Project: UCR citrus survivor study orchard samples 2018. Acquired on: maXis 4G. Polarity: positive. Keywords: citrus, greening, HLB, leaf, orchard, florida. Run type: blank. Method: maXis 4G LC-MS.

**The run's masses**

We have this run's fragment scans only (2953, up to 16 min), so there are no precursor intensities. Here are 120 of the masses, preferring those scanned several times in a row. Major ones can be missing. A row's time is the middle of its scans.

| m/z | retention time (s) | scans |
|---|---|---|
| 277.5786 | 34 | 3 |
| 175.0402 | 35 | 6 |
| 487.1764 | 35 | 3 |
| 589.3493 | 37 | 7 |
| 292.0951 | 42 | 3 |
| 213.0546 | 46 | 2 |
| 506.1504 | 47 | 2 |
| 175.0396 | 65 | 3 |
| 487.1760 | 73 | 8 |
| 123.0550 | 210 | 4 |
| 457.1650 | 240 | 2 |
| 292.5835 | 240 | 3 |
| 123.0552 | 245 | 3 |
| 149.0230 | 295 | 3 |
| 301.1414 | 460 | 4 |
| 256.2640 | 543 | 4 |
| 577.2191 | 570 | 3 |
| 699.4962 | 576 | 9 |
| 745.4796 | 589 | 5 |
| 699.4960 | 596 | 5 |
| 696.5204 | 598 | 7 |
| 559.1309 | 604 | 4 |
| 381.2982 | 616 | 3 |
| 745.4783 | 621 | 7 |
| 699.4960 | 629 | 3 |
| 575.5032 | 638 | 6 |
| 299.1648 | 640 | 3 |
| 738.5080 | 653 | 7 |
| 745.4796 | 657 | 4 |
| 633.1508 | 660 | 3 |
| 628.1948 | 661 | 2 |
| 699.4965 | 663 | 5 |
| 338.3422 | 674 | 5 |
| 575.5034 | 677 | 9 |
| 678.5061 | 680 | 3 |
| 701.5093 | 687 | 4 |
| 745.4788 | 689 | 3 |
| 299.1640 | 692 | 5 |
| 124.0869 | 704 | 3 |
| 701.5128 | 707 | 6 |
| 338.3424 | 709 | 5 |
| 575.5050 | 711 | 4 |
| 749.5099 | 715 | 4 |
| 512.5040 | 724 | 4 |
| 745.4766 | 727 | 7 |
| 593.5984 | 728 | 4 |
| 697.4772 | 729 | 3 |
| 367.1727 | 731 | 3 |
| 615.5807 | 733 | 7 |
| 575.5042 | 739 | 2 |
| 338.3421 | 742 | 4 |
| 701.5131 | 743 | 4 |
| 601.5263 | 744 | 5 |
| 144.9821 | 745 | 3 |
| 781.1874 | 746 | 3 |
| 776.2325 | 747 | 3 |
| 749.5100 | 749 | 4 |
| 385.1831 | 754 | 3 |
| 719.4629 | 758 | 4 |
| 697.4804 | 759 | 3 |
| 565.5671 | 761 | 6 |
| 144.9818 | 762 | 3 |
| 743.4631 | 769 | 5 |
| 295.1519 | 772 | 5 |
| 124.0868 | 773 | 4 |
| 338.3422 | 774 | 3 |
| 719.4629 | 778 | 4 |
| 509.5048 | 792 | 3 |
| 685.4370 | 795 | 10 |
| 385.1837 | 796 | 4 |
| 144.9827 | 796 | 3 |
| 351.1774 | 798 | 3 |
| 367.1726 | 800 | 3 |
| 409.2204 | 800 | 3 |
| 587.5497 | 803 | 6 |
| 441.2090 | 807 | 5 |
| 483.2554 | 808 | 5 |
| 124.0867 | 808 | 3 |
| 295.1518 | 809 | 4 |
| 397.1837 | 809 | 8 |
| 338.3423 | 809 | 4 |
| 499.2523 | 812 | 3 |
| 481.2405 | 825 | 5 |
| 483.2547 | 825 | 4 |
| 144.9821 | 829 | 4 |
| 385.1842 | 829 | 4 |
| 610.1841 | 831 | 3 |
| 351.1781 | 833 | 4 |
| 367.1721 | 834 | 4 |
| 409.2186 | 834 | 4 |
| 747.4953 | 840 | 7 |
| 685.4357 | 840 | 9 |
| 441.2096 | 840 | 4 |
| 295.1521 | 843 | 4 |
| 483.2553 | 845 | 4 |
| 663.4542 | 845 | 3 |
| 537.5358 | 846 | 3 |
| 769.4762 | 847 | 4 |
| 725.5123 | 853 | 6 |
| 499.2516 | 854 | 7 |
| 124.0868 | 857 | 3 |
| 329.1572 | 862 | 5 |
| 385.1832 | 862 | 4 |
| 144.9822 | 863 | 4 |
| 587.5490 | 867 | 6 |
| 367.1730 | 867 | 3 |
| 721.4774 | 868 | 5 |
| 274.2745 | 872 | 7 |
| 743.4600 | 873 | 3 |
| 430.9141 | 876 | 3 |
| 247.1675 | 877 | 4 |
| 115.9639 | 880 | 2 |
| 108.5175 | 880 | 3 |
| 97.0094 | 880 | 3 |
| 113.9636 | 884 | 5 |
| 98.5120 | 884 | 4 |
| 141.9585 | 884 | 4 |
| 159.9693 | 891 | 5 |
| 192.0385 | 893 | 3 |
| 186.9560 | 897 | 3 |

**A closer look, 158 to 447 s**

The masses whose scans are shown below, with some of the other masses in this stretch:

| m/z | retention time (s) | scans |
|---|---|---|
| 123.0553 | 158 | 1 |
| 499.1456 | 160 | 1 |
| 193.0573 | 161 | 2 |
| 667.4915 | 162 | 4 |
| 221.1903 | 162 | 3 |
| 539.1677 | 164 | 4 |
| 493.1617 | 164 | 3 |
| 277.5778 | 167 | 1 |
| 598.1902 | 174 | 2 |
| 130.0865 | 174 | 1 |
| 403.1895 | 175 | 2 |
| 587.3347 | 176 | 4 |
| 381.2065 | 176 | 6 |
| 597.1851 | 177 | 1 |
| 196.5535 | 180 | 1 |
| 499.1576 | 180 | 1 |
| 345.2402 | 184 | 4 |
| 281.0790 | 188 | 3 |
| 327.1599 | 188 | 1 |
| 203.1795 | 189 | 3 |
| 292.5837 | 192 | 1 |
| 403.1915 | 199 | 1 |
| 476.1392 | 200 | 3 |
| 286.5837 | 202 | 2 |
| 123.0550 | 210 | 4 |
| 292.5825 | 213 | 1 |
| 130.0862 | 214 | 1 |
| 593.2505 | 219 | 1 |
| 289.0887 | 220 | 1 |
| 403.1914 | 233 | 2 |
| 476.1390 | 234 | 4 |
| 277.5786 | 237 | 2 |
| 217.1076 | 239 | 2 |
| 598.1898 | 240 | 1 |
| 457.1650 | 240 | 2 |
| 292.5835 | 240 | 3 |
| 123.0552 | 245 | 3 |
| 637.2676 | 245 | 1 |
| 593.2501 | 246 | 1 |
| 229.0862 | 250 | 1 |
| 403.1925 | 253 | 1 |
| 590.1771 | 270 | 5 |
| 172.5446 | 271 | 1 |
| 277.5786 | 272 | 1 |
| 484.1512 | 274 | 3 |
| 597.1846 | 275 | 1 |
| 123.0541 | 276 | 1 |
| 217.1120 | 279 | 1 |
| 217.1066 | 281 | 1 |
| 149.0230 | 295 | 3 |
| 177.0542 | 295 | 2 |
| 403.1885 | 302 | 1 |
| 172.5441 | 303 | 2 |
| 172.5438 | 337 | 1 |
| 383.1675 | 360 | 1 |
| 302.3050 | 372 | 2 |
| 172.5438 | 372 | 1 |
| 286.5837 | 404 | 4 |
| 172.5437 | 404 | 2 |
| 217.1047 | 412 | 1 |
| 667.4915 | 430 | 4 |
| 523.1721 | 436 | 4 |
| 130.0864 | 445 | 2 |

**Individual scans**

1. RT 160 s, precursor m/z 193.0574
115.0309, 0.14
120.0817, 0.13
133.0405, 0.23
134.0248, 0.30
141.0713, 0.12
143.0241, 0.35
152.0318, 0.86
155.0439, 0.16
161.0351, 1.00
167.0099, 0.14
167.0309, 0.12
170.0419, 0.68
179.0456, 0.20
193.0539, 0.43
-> Likely calcium adduct ion: CaC6H17O2S+.

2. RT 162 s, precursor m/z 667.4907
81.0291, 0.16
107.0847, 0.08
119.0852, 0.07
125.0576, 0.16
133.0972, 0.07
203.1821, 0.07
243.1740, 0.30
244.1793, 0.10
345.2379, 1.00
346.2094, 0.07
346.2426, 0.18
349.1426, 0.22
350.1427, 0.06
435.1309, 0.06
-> By mass alone: 133.0972 C5H13N2O2+, 119.0852 C9H11+, 107.0847 C8H11+.

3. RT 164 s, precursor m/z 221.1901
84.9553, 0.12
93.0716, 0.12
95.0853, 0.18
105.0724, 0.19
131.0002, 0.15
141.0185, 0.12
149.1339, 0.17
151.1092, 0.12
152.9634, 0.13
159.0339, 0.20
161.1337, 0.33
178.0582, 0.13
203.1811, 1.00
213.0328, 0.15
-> The ion is C15H25O+.

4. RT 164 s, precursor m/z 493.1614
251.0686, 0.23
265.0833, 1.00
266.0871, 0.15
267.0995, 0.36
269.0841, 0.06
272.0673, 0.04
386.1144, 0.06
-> C29H26NaO6+; most likely C29H26O6 as [M+Na]+. No structure assigned.
Peak formulas, by exact mass: m/z 267.0995 C15H16NaO3+; m/z 265.0833 C15H14NaO3+; m/z 251.0686 C14H12NaO3+

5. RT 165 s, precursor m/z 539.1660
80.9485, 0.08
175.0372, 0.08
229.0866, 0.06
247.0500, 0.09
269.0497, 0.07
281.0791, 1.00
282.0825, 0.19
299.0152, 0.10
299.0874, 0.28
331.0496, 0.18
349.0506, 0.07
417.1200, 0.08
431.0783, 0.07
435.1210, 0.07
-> The ion is C30H28NaO8+. A better scan would help confirm this.
Peak formulas, by exact mass: m/z 299.0874 C15H16NaO5+; m/z 299.0152 C13H8NaO7+; m/z 229.0866 C14H13O3+; m/z 175.0372 C8H8NaO3+

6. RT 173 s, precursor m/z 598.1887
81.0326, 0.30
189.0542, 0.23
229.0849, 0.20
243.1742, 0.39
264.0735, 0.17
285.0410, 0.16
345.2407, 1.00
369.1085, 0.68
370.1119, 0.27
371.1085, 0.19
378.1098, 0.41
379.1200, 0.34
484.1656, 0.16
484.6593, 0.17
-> C28H33NNaO12+; most likely C28H33NO12 as [M+Na]+. No structure assigned. Another ion of the same compound would help confirm this.
Peak formulas, by exact mass: m/z 379.1200 C13H24NaO11+; m/z 378.1098 C22H18O6+•; m/z 371.1085 C18H20NaO7+; m/z 369.1085 C22H18NaO4+; m/z 243.1742 C17H23O+; m/z 229.0849 C14H13O3+; m/z 189.0542 C11H9O3+; m/z 81.0326 C5H5O+

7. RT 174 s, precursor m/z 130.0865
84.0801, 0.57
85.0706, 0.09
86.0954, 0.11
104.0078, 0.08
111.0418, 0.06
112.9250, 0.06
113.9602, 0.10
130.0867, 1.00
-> C6H12NO2+; most likely C6H11NO2 as [M+H]+. No structure assigned.
Possible structures for C6H11NO2 [M+H]+ (probability): Pipecolic acid, O=C(O)C1CCCCN1, p=0.10; none of these, p=0.90
Peak formulas, by exact mass: m/z 130.0867 C6H12NO2+ (precursor); m/z 86.0954 C5H12N+ loss of CO2; m/z 84.0801 C5H10N+ loss of CH2O2

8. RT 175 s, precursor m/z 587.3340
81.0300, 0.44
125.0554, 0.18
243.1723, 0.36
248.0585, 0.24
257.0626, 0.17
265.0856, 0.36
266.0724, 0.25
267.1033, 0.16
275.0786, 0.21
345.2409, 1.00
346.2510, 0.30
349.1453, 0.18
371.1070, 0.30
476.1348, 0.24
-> C35H48NaO6+; most likely C35H48O6 as [M+Na]+. No structure assigned.
Peak formulas, by exact mass: m/z 346.2510 C22H34O3+•; m/z 265.0856 C17H13O3+; m/z 243.1723 C15H24NaO+

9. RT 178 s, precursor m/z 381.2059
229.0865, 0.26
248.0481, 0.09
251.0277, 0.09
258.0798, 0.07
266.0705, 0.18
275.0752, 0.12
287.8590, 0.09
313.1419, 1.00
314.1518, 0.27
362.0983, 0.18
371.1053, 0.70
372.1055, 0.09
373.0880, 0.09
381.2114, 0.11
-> Ion formula probably C24H29O4+.
Peak formulas, by exact mass: m/z 314.1518 C19H22O4+•; m/z 313.1419 C19H21O4+ loss of C5H8; m/z 229.0865 C14H13O3+

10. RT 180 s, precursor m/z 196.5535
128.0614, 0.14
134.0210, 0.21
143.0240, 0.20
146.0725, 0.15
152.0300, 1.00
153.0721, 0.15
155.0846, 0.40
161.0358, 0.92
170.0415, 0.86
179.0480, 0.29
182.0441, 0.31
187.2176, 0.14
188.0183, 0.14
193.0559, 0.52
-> Unassigned.

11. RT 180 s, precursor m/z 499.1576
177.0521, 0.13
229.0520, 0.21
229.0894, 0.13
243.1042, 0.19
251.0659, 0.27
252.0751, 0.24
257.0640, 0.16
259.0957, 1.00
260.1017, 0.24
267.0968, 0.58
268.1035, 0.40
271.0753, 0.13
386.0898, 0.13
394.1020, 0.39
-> Ion formula probably C24H28NaO10+. A better scan would help confirm this.

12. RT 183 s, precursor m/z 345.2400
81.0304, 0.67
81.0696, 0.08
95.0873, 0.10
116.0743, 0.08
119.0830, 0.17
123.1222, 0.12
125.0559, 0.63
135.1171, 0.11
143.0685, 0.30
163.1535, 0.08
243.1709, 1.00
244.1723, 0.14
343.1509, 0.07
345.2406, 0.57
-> C20H34NaO3+; most likely C20H34O3 as [M+Na]+. No structure assigned. A better scan would help confirm this.
Peak formulas, by exact mass: m/z 345.2406 C20H34NaO3+ (precursor); m/z 243.1709 C15H24NaO+; m/z 143.0685 C5H12NaO3+; m/z 135.1171 C10H15+; m/z 81.0696 C6H9+; m/z 81.0304 C3H6NaO+

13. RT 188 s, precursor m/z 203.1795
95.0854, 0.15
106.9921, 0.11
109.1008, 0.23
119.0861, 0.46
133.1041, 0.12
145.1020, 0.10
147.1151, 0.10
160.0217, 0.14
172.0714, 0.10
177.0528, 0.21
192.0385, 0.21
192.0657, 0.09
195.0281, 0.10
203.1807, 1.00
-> The ion is C15H23+.

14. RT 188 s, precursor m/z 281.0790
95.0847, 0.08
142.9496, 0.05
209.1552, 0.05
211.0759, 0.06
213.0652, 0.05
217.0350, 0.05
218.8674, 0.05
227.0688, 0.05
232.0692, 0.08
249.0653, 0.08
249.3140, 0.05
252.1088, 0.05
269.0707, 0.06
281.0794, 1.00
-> Ion formula probably C15H14NaO4+. A better scan would help confirm this.

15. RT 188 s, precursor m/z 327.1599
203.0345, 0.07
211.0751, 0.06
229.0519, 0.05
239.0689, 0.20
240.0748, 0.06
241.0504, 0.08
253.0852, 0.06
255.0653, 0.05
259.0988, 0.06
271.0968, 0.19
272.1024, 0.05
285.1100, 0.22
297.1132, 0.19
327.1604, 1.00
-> C20H23O4+; most likely C20H22O4 as [M+H]+. No structure assigned.
Possible structures for C20H22O4 [M+H]+ (probability): Dentatin, C=CC(C)(C)c1c2c(c(OC)c3ccc(=O)oc13)C=CC(C)(C)O2, p=0.29; C=CC(C)(C)c1c(OC)c2c(c3ccc(=O)oc13)OC(C)(C)C=C2, p=0.17; none of these, p=0.54
Peak formulas, by exact mass: m/z 327.1604 C20H23O4+ (precursor); m/z 297.1132 C18H17O4+ loss of C2H6; m/z 271.0968 C16H15O4+ loss of C4H8; m/z 255.0653 C15H11O4+ loss of C5H12; m/z 253.0852 C16H13O3+ loss of C4H10O; m/z 241.0504 C14H9O4+ loss of C6H14; m/z 239.0689 C15H11O3+ loss of C5H12O; m/z 211.0751 C14H11O2+; m/z 203.0345 C11H7O4+

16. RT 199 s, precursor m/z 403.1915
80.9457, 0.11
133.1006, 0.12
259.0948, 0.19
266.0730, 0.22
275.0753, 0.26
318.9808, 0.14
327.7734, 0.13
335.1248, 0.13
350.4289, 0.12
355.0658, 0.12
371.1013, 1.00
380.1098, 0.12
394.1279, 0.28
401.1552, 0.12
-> By mass alone: 133.1006 C10H13+.

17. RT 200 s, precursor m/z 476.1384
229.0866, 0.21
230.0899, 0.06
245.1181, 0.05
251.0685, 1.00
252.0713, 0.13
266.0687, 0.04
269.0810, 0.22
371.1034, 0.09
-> Unknown.

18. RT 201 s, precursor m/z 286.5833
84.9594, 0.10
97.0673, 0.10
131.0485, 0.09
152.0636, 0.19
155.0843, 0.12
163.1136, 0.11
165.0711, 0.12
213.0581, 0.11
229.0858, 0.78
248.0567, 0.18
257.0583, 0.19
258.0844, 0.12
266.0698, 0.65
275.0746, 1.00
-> Unknown.

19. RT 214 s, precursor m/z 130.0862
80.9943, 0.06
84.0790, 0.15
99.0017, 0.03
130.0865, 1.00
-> The ion is C6H12NO2+.

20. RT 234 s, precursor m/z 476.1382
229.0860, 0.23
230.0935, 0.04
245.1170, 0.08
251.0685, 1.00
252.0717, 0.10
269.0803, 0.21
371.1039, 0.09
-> Not annotated.

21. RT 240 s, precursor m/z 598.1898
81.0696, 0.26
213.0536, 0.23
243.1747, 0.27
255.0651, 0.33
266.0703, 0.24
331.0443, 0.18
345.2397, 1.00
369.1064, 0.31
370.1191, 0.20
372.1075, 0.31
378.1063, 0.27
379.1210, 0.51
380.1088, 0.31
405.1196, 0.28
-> Formula candidates: C25H32N3O14+ 0.13. By mass alone: 81.0696 C6H9+.

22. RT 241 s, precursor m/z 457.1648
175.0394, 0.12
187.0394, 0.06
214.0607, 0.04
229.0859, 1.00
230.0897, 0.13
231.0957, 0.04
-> Ion formula probably C28H25O6+. Another ion of the same compound would help confirm this.
Peak formulas, by exact mass: m/z 229.0859 C14H13O3+; m/z 187.0394 C11H7O3+; m/z 175.0394 C10H7O3+

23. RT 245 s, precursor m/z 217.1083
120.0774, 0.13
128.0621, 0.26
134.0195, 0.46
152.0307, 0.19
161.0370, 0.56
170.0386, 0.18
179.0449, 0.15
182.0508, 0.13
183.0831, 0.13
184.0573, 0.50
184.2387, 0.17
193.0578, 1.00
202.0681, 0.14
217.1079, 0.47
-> No confident match or formula.

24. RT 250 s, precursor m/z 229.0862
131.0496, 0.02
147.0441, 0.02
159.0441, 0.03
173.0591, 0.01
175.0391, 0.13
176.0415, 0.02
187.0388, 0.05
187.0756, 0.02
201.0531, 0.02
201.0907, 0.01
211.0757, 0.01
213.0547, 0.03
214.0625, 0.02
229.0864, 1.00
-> The ion is C14H13O3+.
Peak formulas, by exact mass: m/z 229.0864 C14H13O3+ (precursor); m/z 214.0625 C13H10O3+•; m/z 213.0547 C13H9O3+ loss of CH4; m/z 211.0757 C14H11O2+ loss of H2O; m/z 201.0907 C13H13O2+ loss of CO; m/z 187.0756 C12H11O2+ loss of C2H2O; m/z 187.0388 C11H7O3+ loss of C3H6; m/z 175.0391 C10H7O3+ loss of C4H6; m/z 173.0591 C11H9O2+ loss of C3H4O; m/z 159.0441 C10H7O2+ loss of C4H6O; m/z 147.0441 C9H7O2+ loss of C5H6O; m/z 131.0496 C9H7O+ loss of C5H6O2

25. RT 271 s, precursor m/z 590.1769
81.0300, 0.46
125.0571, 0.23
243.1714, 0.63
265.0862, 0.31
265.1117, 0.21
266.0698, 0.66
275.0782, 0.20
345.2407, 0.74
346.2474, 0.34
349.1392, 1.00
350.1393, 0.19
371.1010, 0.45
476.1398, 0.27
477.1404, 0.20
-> Losses from the precursor: C12H20O10 to 266.0698.

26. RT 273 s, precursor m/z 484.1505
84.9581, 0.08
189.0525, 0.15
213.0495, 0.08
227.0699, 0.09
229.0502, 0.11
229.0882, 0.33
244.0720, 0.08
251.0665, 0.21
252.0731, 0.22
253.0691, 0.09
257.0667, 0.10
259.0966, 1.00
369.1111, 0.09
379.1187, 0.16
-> Formula candidates: C27H22N3O6+ 0.17.

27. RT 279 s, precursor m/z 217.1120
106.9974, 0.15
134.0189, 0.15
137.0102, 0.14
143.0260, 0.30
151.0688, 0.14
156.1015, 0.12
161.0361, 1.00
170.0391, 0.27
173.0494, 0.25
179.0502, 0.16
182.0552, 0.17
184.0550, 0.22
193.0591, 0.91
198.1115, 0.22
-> Not annotated.

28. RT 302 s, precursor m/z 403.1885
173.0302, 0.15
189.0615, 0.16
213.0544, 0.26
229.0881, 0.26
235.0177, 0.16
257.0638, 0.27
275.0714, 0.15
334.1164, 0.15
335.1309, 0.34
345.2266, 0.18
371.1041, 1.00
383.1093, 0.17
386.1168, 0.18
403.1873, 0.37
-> Ion formula probably C24H28NaO4+. Another ion of the same compound would help confirm this. Much of the strong signal is not assigned to this ion.

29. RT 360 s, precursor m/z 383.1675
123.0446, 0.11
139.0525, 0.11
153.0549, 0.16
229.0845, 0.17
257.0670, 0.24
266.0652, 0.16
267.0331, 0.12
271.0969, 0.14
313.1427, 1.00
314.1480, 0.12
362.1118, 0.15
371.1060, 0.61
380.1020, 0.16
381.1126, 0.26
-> By mass alone: 153.0549 C8H9O3+, 123.0446 C7H7O2+.

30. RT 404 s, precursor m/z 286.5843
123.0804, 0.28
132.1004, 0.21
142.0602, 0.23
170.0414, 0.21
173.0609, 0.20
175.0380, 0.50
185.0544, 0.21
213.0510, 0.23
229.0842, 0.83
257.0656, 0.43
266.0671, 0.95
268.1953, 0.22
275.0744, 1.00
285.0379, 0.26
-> Unassigned.

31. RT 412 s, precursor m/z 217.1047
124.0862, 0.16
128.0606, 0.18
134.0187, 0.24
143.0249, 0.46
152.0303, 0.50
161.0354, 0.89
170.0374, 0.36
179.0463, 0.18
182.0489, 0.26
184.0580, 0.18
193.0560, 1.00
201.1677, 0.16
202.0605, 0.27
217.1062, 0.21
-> By mass alone: 124.0862 C6H10N3+.

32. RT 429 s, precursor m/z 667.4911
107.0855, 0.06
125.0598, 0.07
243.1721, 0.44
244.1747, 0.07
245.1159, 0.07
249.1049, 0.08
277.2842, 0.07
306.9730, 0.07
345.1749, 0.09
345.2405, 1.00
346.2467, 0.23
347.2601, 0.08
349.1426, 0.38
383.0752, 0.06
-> Ion formula probably C40H68NaO6+.
Peak formulas, by exact mass: m/z 243.1721 C15H24NaO+; m/z 125.0598 C7H9O2+; m/z 107.0855 C8H11+

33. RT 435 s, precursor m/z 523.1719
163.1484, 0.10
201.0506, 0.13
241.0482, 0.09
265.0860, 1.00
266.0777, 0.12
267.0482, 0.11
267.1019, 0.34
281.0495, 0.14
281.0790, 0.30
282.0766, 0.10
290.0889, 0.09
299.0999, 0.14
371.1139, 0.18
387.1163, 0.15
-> By mass alone: 163.1484 C12H19+.

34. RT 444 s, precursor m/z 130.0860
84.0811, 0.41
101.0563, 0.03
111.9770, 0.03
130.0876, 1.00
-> C6H12NO2+; most likely C6H11NO2 as [M+H]+. No structure assigned. Likely class: Carboxylic acids and derivatives.
Peak formulas, by exact mass: m/z 130.0876 C6H12NO2+ (precursor); m/z 84.0811 C5H10N+ loss of CH2O2

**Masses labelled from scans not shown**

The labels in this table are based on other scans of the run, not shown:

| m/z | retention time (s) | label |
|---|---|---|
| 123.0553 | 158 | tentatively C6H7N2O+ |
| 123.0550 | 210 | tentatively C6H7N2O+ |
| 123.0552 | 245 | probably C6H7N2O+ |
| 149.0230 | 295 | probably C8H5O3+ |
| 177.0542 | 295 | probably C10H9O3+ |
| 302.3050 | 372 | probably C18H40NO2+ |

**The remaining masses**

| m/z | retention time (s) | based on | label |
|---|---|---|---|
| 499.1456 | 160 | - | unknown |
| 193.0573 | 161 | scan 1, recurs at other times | probably a calcium adduct ion (perhaps background, or a peak's tail) |
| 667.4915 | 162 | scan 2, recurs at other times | unknown (perhaps background, or a peak's tail) |
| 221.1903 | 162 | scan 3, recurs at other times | probably C15H25O+ (perhaps background, or a peak's tail) |
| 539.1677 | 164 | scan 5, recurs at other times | probably C30H28NaO8+ (perhaps background, or a peak's tail) |
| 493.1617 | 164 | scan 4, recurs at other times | probably C29H26O6 [M+Na]+ (perhaps background, or a peak's tail) |
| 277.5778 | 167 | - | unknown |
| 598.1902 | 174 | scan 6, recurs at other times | probably C28H33NO12 [M+Na]+ (perhaps background, or a peak's tail) |
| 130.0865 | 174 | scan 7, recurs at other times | probably C6H11NO2 [M+H]+ (perhaps background, or a peak's tail) |
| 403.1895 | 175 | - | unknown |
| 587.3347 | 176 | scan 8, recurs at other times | probably C35H48O6 [M+Na]+ (perhaps background, or a peak's tail) |
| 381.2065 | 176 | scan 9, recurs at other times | tentatively C24H29O4+ (perhaps background, or a peak's tail) |
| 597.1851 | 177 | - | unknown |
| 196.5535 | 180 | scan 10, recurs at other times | unknown (perhaps background, or a peak's tail) |
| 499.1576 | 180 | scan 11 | tentatively C24H28NaO10+ |
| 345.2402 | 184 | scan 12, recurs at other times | probably C20H34O3 [M+Na]+ (perhaps background, or a peak's tail) |
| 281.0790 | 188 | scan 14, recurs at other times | tentatively C15H14NaO4+ (perhaps background, or a peak's tail) |
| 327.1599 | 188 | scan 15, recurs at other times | probably C20H22O4 [M+H]+ (perhaps background, or a peak's tail) |
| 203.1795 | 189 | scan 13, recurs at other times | probably C15H23+ (perhaps background, or a peak's tail) |
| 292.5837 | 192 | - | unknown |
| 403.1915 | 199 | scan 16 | unknown |
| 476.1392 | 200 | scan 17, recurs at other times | unknown (perhaps background, or a peak's tail) |
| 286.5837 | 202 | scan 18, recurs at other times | unknown (perhaps background, or a peak's tail) |
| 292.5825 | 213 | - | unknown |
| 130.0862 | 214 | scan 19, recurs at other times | probably C6H12NO2+ (perhaps background, or a peak's tail) |
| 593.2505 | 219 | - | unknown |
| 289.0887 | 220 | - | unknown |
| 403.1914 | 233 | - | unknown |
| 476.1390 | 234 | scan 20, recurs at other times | unknown (perhaps background, or a peak's tail) |
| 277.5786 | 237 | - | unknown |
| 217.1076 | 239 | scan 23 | unknown |
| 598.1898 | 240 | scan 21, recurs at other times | unknown (perhaps background, or a peak's tail) |
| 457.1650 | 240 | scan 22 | tentatively C28H25O6+ |
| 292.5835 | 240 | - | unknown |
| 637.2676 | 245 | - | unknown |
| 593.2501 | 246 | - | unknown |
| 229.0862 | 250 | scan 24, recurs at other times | C14H13O3+ (perhaps background, or a peak's tail) |
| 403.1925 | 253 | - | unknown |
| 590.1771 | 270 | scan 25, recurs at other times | unknown (perhaps background, or a peak's tail) |
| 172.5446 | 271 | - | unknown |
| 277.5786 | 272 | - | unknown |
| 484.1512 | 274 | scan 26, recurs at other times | unknown (perhaps background, or a peak's tail) |
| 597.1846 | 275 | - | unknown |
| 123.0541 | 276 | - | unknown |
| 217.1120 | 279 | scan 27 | unknown |
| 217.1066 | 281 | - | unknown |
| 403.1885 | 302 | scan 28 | tentatively C24H28NaO4+ (the spectrum may be mixed) |
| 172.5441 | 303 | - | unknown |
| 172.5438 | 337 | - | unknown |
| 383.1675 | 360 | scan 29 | unknown |
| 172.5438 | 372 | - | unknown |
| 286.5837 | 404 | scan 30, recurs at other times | unknown (perhaps background, or a peak's tail) |
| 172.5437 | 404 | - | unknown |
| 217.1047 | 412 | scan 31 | unknown |
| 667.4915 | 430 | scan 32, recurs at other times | tentatively C40H68NaO6+ (perhaps background, or a peak's tail) |
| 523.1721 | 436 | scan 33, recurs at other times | unknown (perhaps background, or a peak's tail) |
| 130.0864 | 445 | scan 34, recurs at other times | probably C6H11NO2 [M+H]+ (perhaps background, or a peak's tail) |